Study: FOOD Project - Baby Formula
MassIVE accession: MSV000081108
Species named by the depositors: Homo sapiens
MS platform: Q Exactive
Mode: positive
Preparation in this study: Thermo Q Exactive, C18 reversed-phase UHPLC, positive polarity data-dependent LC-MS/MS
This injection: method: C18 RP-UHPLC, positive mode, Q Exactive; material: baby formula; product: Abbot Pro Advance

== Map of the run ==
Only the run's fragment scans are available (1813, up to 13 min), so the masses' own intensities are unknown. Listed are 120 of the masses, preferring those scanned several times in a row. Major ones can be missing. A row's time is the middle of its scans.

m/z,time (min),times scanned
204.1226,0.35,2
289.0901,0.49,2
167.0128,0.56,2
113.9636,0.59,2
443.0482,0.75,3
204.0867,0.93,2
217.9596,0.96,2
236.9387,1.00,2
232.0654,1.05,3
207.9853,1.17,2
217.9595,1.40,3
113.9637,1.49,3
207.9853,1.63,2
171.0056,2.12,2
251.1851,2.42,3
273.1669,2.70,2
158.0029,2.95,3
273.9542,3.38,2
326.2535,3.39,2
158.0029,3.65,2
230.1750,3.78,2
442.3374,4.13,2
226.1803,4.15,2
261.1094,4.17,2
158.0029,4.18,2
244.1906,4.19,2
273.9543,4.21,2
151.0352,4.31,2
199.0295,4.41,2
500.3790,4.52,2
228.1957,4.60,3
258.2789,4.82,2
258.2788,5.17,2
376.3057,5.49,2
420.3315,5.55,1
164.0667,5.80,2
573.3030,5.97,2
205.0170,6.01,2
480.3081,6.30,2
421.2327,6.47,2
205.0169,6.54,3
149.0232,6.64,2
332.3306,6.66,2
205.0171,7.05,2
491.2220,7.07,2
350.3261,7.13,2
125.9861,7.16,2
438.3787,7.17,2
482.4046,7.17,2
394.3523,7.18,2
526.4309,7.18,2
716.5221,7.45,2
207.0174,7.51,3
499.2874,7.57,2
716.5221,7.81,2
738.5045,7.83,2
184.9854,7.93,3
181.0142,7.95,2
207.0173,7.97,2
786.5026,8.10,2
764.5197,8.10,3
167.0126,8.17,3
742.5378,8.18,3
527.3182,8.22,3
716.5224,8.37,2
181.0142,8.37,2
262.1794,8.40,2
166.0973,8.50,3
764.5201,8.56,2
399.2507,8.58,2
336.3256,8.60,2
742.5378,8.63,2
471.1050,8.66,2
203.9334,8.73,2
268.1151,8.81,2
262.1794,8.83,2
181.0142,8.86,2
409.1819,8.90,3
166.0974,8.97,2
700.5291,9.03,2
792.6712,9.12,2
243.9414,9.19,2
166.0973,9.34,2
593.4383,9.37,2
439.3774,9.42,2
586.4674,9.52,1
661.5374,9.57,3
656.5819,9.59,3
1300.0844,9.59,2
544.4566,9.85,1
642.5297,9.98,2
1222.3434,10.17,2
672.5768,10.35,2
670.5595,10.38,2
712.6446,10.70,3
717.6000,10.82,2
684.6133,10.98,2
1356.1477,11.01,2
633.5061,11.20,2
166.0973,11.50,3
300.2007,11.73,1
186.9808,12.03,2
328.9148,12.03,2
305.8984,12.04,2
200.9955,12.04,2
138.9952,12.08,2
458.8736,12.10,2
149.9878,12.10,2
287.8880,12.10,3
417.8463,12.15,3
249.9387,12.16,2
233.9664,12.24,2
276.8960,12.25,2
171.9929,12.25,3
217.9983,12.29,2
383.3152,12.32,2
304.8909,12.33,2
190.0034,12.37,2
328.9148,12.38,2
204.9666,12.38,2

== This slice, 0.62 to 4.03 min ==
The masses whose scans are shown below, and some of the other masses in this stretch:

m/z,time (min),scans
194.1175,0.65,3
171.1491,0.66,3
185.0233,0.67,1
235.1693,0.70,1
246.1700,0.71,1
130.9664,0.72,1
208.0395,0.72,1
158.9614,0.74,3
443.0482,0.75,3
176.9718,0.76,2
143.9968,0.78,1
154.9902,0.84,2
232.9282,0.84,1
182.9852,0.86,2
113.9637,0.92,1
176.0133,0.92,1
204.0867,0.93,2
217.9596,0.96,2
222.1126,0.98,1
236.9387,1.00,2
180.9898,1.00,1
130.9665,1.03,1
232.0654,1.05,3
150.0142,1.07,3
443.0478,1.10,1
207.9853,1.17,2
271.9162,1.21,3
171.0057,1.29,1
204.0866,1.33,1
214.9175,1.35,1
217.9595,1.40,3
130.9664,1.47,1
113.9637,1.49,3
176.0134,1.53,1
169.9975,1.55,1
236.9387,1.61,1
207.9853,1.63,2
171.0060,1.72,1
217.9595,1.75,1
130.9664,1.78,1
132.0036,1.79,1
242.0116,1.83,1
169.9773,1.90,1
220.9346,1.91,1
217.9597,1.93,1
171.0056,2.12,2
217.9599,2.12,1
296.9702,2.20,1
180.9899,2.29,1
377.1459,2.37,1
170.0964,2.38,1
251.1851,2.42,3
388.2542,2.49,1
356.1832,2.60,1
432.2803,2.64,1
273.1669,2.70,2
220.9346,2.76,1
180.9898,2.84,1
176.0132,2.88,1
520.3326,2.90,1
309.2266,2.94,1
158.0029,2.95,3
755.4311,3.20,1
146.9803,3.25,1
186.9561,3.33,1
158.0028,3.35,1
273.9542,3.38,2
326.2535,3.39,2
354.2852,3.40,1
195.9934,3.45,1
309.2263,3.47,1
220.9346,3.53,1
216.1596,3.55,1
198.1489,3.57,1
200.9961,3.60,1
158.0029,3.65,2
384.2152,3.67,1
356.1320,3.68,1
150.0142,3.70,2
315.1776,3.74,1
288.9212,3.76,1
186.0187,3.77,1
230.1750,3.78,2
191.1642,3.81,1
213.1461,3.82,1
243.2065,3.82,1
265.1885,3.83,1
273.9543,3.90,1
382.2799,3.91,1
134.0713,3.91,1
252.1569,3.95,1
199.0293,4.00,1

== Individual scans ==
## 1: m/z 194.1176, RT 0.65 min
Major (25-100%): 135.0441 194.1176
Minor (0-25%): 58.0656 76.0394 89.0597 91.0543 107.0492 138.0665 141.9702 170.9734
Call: Tentatively (4-carboxyphenyl)methyl-trimethylazanium, C[N+](C)(C)Cc1ccc(C(=O)O)cc1 (C11H16NO2, [M]+). Confidence 0.55.
Structure candidates for C11H16NO2 [M]+, most likely first:
- (4-carboxyphenyl)methyl-trimethylazanium, C[N+](C)(C)Cc1ccc(C(=O)O)cc1: 55%
- (3-carboxyphenyl)methyl-trimethylazanium, C[N+](C)(C)Cc1cccc(C(=O)O)c1: 6%
- none of these: 39%
Assigned peaks:
- 194.1176 precursor
- 135.0441 C8H7O2+ loss of C3H9N
- 107.0492 C7H7O+ loss of C4H9NO
- 91.0543 C7H7+ loss of C4H9NO2
- 76.0394 C2H6NO2+ loss of C9H10
- 58.0656 C3H8N+ loss of C8H8O2

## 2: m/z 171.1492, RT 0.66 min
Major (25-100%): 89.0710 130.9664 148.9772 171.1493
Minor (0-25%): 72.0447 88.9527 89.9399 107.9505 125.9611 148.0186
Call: Ion formula probably C9H19N2O+. Much of the strong signal is not assigned to this ion.

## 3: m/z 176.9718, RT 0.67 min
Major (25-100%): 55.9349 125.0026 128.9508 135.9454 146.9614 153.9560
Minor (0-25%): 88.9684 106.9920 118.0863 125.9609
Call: Reads as inorganic or metal-containing ion. Confidence 0.80.

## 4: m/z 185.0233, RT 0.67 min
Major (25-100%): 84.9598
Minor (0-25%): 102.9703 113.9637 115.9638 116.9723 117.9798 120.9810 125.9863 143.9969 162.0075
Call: Likely calcium adduct ion: CaC5H9N2O3+. Confidence 0.93.

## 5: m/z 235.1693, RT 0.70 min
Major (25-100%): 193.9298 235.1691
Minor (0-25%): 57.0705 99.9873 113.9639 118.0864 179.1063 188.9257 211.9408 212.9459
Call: Ion formula probably C15H23O2+.

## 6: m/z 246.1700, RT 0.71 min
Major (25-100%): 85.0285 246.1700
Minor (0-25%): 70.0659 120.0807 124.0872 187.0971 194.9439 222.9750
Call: Ion formula probably C12H24NO4+. Confidence 0.85.
Assigned peaks:
- 246.1700 precursor
- 187.0971 C9H15O4+ loss of C3H9N
- 120.0807 C8H10N+
- 85.0285 C4H5O2+ loss of C8H19NO2
- 70.0659 C4H8N+ loss of C8H16O4

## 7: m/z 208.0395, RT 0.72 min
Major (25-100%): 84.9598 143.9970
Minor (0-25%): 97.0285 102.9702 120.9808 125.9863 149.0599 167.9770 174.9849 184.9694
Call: Likely calcium adduct ion: CaC7H10N3O2+. Confidence 0.66.

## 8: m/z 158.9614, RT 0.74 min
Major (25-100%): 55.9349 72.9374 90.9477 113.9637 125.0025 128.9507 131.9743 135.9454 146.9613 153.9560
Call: Reads as salt cluster ion. Confidence 0.80.

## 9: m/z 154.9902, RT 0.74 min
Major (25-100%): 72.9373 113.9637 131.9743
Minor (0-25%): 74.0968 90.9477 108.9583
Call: Reads as inorganic or metal-containing ion. Confidence 0.80.

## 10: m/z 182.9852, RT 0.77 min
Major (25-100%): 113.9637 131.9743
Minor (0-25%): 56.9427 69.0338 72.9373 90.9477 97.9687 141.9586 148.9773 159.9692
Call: Reads as inorganic or metal-containing ion. Confidence 0.80.

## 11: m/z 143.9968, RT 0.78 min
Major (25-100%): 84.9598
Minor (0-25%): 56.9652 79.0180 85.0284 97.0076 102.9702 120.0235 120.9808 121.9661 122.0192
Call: Reads as inorganic or metal-containing ion. Confidence 0.80.

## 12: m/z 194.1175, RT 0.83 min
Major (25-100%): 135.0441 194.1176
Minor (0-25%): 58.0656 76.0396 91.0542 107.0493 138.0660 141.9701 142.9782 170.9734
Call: Tentatively (4-carboxyphenyl)methyl-trimethylazanium, C[N+](C)(C)Cc1ccc(C(=O)O)cc1 (C11H16NO2, [M]+). Confidence 0.56.
Structure candidates for C11H16NO2 [M]+, most likely first:
- (4-carboxyphenyl)methyl-trimethylazanium, C[N+](C)(C)Cc1ccc(C(=O)O)cc1: 56%
- (3-carboxyphenyl)methyl-trimethylazanium, C[N+](C)(C)Cc1cccc(C(=O)O)c1: 6%
- none of these: 38%
Assigned peaks:
- 194.1176 precursor
- 135.0441 C8H7O2+ loss of C3H9N
- 107.0493 C7H7O+ loss of C4H9NO
- 91.0542 C7H7+ loss of C4H9NO2
- 76.0396 C2H6NO2+ loss of C9H10
- 58.0656 C3H8N+ loss of C8H8O2

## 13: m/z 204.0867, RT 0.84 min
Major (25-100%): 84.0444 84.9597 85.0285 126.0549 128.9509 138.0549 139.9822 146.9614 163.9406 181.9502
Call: Ion formula C8H14NO5+; adduct and structure open. Much of the strong signal is not assigned to this ion.

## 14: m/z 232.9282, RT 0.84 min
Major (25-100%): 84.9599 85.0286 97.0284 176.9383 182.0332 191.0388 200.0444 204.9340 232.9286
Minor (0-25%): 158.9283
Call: Reads as inorganic or metal-containing ion. This scan alone may not settle the call. Confidence 0.78.

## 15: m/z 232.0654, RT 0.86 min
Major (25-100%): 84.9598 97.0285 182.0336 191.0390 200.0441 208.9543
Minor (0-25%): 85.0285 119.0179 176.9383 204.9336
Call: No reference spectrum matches. Formula: undetermined. Small ions: 97.0285 C5H5O2+, 85.0285 C4H5O2+.

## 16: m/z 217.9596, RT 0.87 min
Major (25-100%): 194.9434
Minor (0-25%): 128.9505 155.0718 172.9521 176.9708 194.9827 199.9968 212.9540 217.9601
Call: Reads as inorganic or metal-containing ion. Confidence 0.80.

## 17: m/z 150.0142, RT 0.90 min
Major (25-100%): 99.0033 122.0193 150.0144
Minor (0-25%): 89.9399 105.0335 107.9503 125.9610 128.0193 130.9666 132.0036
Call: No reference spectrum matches. Formula: undetermined. Precursor loses H2O to 132.0036, CO to 122.0193.

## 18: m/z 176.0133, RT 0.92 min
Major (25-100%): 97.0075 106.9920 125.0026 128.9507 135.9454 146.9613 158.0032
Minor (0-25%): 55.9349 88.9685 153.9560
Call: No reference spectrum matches. Formula: undetermined. Precursor loses H2O to 158.0032.

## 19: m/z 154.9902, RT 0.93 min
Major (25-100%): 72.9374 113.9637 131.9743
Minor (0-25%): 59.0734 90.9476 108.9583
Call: Reads as inorganic or metal-containing ion. Confidence 0.80.

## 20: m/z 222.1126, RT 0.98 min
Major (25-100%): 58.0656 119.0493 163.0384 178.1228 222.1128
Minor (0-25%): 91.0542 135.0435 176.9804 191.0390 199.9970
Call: Ion formula probably C12H16NO3+. Confidence 0.77.
Assigned peaks:
- 222.1128 precursor
- 178.1228 C11H16NO+ loss of CO2
- 163.0384 C9H7O3+ loss of C3H9N
- 135.0435 C8H7O2+ loss of C4H9NO
- 119.0493 C8H7O+ loss of C4H9NO2
- 91.0542 C7H7+ loss of C5H9NO3
- 58.0656 C3H8N+ loss of C9H8O3

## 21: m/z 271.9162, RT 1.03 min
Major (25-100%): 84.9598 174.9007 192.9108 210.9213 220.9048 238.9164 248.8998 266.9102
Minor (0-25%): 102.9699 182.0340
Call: Reads as inorganic or metal-containing ion. Confidence 0.80.

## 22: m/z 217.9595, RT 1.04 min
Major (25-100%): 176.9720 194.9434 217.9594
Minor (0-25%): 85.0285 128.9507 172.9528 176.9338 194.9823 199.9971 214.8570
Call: Reads as inorganic or metal-containing ion. Confidence 0.80.

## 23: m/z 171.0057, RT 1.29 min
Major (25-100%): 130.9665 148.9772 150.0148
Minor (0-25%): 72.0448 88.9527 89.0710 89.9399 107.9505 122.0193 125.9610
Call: Reads as inorganic or metal-containing ion. Confidence 0.80.

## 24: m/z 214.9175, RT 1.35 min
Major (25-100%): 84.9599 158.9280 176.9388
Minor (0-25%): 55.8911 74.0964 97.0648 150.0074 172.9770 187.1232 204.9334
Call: Reads as inorganic or metal-containing ion. Confidence 0.80.

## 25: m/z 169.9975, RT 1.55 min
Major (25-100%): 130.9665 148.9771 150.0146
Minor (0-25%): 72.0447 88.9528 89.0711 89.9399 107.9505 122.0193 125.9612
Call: Reads as inorganic or metal-containing ion. Confidence 0.80.

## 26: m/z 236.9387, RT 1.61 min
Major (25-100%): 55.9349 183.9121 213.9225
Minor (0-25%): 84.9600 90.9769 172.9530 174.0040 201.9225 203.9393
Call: Reads as inorganic or metal-containing ion. Confidence 0.80.

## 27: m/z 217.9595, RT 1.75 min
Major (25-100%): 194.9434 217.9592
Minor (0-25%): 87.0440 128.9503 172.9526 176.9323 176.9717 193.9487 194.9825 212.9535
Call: Reads as inorganic or metal-containing ion. Confidence 0.80.

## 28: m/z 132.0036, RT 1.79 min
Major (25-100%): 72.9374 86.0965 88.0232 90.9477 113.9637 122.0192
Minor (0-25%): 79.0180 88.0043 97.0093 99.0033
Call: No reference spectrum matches. Formula: undetermined.

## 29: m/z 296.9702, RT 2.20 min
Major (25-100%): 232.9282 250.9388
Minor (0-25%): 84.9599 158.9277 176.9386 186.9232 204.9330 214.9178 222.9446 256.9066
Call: Reads as inorganic or metal-containing ion. Confidence 0.80.

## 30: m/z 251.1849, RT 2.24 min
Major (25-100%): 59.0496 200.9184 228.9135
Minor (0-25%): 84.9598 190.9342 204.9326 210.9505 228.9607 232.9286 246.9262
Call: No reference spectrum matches. Formula: undetermined. Small ions: 59.0496 C3H7O+.

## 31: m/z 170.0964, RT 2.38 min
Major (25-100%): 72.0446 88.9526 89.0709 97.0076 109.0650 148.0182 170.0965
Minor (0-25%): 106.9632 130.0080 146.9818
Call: Ion formula probably C12H12N+. The call may need more than this one scan. Much of the strong signal is not assigned to this ion.

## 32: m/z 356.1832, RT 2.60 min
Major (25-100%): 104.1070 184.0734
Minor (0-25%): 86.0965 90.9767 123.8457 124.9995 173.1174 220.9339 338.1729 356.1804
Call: Likely the lipid LPC 6:0 (C14H30NO7P, [M+H]+). Confidence 0.73.
Assigned peaks:
- 356.1804 precursor
- 338.1729 C14H29NO6P+ loss of H2O
- 184.0734 C5H15NO4P+ loss of C9H16O3
- 173.1174 C9H17O3+ loss of C5H14NO4P
- 104.1070 C5H14NO+
- 86.0965 C5H12N+

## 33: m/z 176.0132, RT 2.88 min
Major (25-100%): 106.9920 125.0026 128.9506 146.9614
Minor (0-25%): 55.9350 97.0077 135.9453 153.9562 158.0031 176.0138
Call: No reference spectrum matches. Formula: undetermined. Precursor loses H2O to 158.0031.

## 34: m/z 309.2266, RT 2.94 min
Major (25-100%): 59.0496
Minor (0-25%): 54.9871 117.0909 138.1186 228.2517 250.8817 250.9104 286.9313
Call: Ion C15H33O6+, likely [M+H]+ of C15H32O6; structure open. Confidence 0.82. Likely class: Organooxygen compounds.
Structure candidates for C15H32O6 [M+H]+, most likely first:
- PPG (5), CC(O)COC(C)COC(C)COC(C)COC(C)CO: 26%
- none of these: 74%
Assigned peaks:
- 117.0909 C6H13O2+ loss of C9H20O4
- 59.0496 C3H7O+

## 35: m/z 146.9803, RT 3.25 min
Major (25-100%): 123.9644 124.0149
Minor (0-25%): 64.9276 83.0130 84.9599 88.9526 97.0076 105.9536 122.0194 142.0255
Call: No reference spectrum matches. Formula: undetermined.

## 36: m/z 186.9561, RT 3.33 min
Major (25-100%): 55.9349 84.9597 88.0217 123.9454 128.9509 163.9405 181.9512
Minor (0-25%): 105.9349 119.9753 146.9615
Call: Reads as inorganic or metal-containing ion. Confidence 0.80.

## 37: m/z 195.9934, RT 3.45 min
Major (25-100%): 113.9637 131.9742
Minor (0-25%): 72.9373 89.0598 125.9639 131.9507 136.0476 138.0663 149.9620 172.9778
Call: Reads as inorganic or metal-containing ion. Confidence 0.80.

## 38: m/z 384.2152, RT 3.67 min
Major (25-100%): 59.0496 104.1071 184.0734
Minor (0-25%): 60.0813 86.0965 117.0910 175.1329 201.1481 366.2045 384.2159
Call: Tentatively the lipid LPC 8:0 (C16H34NO7P, [M+H]+). Confidence 0.61.
Assigned peaks:
- 384.2159 precursor
- 366.2045 C16H33NO6P+ loss of H2O
- 201.1481 C11H21O3+ loss of C5H14NO4P
- 184.0734 C5H15NO4P+
- 117.0910 C6H13O2+
- 104.1071 C5H14NO+
- 86.0965 C5H12N+
- 60.0813 C3H10N+
- 59.0496 C3H7O+

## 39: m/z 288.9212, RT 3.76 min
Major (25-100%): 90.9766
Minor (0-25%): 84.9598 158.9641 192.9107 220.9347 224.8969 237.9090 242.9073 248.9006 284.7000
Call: Reads as inorganic or metal-containing ion. This scan alone may not settle the call. Confidence 0.78.

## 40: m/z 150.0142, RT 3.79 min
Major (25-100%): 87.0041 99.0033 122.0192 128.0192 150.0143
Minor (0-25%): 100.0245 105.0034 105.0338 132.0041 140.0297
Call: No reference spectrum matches. Formula: undetermined. Precursor loses H2O to 132.0041, CO to 122.0192.

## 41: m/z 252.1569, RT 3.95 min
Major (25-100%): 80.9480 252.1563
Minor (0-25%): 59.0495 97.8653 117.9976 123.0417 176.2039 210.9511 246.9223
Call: Ion formula C12H23NNaO3+; adduct and structure open. Another ion of the same compound would help confirm this.

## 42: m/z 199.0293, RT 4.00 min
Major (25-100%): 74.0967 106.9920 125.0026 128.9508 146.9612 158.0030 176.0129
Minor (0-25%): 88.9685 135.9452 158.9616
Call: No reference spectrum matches. Formula: undetermined.

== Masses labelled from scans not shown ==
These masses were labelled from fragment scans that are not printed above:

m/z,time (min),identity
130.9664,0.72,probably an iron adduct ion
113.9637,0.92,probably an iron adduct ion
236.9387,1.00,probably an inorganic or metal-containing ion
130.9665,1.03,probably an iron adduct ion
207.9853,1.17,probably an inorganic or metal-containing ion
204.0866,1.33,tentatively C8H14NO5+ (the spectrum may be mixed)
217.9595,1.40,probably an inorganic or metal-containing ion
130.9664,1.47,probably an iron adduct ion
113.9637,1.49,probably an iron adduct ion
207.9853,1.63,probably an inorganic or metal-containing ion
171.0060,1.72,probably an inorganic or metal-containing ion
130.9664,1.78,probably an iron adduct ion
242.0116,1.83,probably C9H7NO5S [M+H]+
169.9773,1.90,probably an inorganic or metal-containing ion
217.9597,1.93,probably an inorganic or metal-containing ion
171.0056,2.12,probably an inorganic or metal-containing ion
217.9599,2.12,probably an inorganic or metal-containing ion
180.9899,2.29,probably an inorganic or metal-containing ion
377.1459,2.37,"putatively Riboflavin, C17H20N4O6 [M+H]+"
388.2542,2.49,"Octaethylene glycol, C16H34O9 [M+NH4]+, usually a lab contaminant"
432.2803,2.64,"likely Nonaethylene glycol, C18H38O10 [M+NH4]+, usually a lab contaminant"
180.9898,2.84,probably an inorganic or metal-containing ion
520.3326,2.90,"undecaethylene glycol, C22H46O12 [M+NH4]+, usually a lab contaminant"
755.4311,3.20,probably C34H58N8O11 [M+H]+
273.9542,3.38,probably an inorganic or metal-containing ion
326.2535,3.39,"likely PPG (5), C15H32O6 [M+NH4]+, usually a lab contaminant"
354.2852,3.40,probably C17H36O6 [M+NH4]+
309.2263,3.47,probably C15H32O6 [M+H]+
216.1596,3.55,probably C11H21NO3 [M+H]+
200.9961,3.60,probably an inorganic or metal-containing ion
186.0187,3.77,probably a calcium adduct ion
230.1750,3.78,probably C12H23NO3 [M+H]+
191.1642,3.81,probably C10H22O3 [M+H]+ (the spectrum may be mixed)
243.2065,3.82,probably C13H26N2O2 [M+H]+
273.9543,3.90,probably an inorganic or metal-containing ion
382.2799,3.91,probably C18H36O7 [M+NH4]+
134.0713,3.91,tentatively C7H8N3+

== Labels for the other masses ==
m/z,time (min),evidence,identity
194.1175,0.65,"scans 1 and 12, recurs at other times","tentatively (4-carboxyphenyl)methyl-trimethylazanium, C11H16NO2 [M]+, usually a lab contaminant (perhaps background, or a peak's tail)"
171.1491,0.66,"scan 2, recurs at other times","tentatively C9H19N2O+ (the spectrum may be mixed) (perhaps background, or a peak's tail)"
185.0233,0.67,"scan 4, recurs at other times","probably a calcium adduct ion (perhaps background, or a peak's tail)"
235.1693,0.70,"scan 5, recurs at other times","tentatively C15H23O2+ (perhaps background, or a peak's tail)"
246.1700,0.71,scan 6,tentatively C12H24NO4+
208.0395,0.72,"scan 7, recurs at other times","probably a calcium adduct ion (perhaps background, or a peak's tail)"
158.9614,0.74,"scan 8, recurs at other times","probably a salt cluster ion (perhaps background, or a peak's tail)"
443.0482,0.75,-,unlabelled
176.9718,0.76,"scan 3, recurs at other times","probably an inorganic or metal-containing ion (perhaps background, or a peak's tail)"
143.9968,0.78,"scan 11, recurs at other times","probably an inorganic or metal-containing ion (perhaps background, or a peak's tail)"
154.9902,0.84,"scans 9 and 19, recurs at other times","probably an inorganic or metal-containing ion (perhaps background, or a peak's tail)"
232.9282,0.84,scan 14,probably an inorganic or metal-containing ion
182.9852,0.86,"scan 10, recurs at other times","probably an inorganic or metal-containing ion (perhaps background, or a peak's tail)"
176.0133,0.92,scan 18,unlabelled
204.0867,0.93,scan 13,probably C8H14NO5+ (the spectrum may be mixed)
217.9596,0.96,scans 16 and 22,probably an inorganic or metal-containing ion
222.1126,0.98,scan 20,tentatively C12H16NO3+
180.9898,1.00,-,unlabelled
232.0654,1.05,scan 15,unlabelled
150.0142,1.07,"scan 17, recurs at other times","unlabelled (perhaps background, or a peak's tail)"
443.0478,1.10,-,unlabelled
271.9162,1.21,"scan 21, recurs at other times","probably an inorganic or metal-containing ion (perhaps background, or a peak's tail)"
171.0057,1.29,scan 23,probably an inorganic or metal-containing ion
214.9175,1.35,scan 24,probably an inorganic or metal-containing ion
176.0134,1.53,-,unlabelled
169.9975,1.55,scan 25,probably an inorganic or metal-containing ion
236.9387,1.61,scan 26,probably an inorganic or metal-containing ion
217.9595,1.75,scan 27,probably an inorganic or metal-containing ion
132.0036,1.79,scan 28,unlabelled
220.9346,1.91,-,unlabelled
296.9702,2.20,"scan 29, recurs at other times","probably an inorganic or metal-containing ion (perhaps background, or a peak's tail)"
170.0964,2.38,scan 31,tentatively C12H12N+ (the spectrum may be mixed)
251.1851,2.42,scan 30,unlabelled
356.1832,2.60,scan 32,"likely LPC 6:0, C14H30NO7P [M+H]+"
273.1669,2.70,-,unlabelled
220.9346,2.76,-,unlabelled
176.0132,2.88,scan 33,unlabelled
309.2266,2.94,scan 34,probably C15H32O6 [M+H]+
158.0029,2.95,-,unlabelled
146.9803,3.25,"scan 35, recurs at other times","unlabelled (perhaps background, or a peak's tail)"
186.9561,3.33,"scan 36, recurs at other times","probably an inorganic or metal-containing ion (perhaps background, or a peak's tail)"
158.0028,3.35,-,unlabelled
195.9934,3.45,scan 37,probably an inorganic or metal-containing ion
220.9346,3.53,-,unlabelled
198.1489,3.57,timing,probably [M+H-H2O]+ of the molecule that gives 216.1596 (C11H21NO3)
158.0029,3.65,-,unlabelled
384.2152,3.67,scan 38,"tentatively LPC 8:0, C16H34NO7P [M+H]+"
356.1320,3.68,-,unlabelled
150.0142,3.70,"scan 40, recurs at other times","unlabelled (perhaps background, or a peak's tail)"
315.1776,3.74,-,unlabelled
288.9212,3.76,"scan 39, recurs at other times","probably an inorganic or metal-containing ion (perhaps background, or a peak's tail)"
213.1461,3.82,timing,probably [M+Na]+ of the molecule that gives 191.1642 (C10H22O3)
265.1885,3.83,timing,probably [M+Na]+ of the molecule that gives 243.2065 (C13H26N2O2)
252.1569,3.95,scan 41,probably C12H23NNaO3+
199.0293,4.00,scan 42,unlabelled

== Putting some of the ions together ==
- At 3.55 min, 2 masses probably come from one molecule, C11H21NO3: 216.1596 [M+H]+ and 198.1489 [M+H-H2O]+.
- At 3.81 min, 2 masses probably come from one molecule, C10H22O3: 191.1642 [M+H]+ and 213.1461 [M+Na]+.
- At 3.82 min, 2 masses probably come from one molecule, C13H26N2O2: 243.2065 [M+H]+ and 265.1885 [M+Na]+.